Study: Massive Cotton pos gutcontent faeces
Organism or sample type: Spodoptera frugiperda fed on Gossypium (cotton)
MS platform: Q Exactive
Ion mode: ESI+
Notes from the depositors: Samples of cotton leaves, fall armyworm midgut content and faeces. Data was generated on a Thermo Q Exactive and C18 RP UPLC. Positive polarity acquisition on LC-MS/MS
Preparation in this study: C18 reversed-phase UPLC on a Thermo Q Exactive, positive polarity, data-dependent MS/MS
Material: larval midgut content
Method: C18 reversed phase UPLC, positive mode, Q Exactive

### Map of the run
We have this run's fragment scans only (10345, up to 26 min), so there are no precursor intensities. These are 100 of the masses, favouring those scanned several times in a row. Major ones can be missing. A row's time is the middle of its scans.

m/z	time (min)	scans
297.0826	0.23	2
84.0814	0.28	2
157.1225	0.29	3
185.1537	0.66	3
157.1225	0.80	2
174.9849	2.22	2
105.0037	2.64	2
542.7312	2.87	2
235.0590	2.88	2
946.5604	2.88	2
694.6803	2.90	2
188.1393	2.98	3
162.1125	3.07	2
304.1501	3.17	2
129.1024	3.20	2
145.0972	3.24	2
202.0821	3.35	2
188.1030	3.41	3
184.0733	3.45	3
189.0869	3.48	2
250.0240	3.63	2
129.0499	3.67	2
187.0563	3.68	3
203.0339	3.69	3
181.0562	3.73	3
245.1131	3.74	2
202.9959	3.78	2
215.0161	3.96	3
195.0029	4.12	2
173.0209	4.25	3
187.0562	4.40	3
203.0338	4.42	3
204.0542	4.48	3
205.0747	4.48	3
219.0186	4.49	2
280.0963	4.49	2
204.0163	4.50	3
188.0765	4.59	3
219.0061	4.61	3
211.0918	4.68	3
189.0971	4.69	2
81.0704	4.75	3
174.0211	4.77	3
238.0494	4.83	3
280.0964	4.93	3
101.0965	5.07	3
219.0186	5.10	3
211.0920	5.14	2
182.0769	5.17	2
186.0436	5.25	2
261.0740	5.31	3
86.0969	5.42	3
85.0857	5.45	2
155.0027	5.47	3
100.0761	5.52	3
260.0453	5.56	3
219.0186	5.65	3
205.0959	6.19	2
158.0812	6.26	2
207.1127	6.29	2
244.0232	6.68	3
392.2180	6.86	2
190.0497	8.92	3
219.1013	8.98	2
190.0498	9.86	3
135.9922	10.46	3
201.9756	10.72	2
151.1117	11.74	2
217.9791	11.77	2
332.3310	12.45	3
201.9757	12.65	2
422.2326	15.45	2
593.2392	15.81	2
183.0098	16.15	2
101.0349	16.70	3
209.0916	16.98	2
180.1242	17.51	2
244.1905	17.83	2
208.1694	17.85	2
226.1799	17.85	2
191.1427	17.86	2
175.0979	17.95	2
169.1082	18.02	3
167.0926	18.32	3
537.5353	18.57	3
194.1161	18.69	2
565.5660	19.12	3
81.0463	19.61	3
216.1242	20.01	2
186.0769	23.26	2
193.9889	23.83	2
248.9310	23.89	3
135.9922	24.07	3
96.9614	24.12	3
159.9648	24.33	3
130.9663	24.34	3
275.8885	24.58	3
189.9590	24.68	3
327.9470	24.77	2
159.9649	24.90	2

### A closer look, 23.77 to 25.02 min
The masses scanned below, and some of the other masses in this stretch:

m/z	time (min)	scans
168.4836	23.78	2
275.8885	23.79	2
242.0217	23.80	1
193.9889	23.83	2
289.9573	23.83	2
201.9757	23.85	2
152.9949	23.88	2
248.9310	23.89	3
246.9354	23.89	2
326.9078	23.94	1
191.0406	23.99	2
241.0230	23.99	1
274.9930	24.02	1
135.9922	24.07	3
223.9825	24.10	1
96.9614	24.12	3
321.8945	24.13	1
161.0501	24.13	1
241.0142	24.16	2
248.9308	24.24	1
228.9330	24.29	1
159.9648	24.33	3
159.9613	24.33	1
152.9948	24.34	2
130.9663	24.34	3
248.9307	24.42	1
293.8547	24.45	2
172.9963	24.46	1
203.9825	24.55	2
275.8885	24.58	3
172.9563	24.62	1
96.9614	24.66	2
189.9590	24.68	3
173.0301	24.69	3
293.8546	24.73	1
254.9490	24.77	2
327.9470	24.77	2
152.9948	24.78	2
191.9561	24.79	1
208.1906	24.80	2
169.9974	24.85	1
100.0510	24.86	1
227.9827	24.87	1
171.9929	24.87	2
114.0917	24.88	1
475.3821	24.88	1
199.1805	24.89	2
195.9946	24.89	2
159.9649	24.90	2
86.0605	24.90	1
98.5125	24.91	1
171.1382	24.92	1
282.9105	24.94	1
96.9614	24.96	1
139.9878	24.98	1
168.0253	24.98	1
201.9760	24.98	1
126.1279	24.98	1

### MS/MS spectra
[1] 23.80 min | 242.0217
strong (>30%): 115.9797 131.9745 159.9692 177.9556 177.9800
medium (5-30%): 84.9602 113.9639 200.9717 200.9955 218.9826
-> Likely inorganic or metal-containing ion.

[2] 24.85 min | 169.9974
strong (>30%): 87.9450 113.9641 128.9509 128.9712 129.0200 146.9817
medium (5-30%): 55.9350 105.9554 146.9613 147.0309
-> Likely inorganic or metal-containing ion.

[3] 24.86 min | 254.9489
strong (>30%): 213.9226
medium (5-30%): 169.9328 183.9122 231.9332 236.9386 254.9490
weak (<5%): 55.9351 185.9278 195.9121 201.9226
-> Likely inorganic or metal-containing ion.

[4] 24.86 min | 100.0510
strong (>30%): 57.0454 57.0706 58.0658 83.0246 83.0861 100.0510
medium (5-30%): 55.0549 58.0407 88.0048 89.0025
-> Tentative composition C3H6N3O+. This spectrum alone may not be enough to confirm it.

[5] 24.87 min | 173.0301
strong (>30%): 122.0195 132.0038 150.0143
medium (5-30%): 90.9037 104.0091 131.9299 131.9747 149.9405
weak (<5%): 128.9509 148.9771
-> Likely inorganic or metal-containing ion.

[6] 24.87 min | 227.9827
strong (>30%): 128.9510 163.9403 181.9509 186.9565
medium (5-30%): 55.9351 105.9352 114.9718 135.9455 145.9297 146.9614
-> Likely inorganic or metal-containing ion.

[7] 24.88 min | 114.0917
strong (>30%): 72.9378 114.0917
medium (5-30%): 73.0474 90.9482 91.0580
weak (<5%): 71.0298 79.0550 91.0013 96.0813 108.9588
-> Tentative composition C6H12NO+. This spectrum alone may not be enough to confirm it. Some main peaks are unassigned, so the spectrum may be mixed.

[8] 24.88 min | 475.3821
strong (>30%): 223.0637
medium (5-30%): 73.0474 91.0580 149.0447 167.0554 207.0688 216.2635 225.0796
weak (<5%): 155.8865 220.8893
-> Likely siloxane background ion.

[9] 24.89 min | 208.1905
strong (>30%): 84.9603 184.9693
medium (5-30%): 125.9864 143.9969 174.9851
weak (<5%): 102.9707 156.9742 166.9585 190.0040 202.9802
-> Likely inorganic or metal-containing ion.

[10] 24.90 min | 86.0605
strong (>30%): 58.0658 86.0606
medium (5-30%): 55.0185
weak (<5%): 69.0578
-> Tentative composition C4H8NO+.
Peak assignments: 55.0185: C3H3O+ (loss of CH5N); 58.0658: C3H8N+ (loss of CO); 86.0606: precursor

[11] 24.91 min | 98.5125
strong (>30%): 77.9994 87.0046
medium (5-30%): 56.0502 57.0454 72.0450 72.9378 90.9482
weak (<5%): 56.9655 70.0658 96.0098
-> Unknown.

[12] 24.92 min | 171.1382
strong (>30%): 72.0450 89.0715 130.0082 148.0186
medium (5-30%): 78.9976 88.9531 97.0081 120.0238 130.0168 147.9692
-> C10H19O2+; most likely C10H18O2 as [M+H]+. No structure assigned. Some main peaks are unassigned, so the spectrum may be mixed.

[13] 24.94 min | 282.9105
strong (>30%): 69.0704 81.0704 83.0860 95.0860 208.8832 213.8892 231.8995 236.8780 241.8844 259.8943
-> Likely inorganic or metal-containing ion.

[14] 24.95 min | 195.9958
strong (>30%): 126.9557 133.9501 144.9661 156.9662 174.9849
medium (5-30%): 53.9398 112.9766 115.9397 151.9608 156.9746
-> Likely inorganic or metal-containing ion.

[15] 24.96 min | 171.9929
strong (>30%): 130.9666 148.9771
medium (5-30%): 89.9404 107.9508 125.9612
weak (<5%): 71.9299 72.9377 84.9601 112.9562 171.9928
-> Likely inorganic or metal-containing ion.

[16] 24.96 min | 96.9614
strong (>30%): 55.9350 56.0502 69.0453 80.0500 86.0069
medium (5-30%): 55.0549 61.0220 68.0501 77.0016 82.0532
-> No annotation.

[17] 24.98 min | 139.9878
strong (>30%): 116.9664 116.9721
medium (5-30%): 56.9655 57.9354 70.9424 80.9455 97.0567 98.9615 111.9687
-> Likely inorganic or metal-containing ion.

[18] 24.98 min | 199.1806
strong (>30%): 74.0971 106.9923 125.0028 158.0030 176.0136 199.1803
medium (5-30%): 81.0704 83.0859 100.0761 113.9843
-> Tentative composition C11H23N2O+. A better scan would help confirm this. Some main peaks are unassigned, so the spectrum may be mixed.

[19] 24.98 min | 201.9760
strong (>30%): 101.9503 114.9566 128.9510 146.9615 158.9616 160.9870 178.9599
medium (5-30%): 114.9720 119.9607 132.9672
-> Likely inorganic or metal-containing ion.

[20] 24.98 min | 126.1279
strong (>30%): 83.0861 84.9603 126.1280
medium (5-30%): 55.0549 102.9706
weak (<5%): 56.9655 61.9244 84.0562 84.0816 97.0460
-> Composition C8H16N+; not identified further.

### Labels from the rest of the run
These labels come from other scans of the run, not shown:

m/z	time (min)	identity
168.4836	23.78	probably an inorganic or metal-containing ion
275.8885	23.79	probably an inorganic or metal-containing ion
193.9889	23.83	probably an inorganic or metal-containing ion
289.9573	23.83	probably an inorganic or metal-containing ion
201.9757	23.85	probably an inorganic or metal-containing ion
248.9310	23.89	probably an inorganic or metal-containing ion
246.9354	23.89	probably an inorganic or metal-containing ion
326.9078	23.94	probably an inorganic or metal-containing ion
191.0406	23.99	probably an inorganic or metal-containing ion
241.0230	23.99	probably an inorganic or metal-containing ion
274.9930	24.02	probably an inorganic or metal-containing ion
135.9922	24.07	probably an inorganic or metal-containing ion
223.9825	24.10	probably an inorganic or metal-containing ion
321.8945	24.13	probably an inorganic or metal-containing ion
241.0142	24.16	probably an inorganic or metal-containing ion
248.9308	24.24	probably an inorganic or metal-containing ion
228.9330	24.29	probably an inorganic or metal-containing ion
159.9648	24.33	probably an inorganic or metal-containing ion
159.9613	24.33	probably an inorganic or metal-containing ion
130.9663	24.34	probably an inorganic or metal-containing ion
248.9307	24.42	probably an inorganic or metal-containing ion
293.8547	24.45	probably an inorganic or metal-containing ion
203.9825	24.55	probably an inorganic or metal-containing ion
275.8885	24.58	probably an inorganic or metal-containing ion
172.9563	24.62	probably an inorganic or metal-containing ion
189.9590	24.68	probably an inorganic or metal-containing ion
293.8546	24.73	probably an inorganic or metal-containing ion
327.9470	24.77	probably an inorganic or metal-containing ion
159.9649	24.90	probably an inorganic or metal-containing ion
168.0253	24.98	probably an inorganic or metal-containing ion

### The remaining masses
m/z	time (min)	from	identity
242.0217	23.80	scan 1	probably an inorganic or metal-containing ion
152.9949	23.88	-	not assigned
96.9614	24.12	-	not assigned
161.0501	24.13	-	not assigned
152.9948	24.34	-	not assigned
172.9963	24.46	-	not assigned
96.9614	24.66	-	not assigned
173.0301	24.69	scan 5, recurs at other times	probably an inorganic or metal-containing ion (perhaps background, or a peak's tail)
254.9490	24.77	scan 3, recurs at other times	probably an inorganic or metal-containing ion (perhaps background, or a peak's tail)
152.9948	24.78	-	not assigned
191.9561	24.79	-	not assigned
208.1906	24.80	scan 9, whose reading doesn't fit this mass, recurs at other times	not assigned (perhaps background, or a peak's tail)
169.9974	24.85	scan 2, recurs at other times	probably an inorganic or metal-containing ion (perhaps background, or a peak's tail)
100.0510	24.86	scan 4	tentatively C3H6N3O+
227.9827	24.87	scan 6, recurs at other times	probably an inorganic or metal-containing ion (perhaps background, or a peak's tail)
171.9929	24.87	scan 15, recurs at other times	probably an inorganic or metal-containing ion (perhaps background, or a peak's tail)
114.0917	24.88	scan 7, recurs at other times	tentatively C6H12NO+ (the spectrum may be mixed) (perhaps background, or a peak's tail)
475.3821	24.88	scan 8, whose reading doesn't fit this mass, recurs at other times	not assigned (perhaps background, or a peak's tail)
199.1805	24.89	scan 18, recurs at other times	tentatively C11H23N2O+ (the spectrum may be mixed) (perhaps background, or a peak's tail)
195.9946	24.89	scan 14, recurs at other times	probably an inorganic or metal-containing ion (perhaps background, or a peak's tail)
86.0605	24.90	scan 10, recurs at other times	tentatively C4H8NO+ (perhaps background, or a peak's tail)
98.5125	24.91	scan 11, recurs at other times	not assigned (perhaps background, or a peak's tail)
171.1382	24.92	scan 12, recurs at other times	probably C10H18O2 [M+H]+ (the spectrum may be mixed) (perhaps background, or a peak's tail)
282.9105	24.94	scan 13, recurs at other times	probably an inorganic or metal-containing ion (perhaps background, or a peak's tail)
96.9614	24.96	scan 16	not assigned
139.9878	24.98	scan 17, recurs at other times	probably an inorganic or metal-containing ion (perhaps background, or a peak's tail)
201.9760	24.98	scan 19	probably an inorganic or metal-containing ion
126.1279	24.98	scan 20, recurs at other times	probably C8H16N+ (perhaps background, or a peak's tail)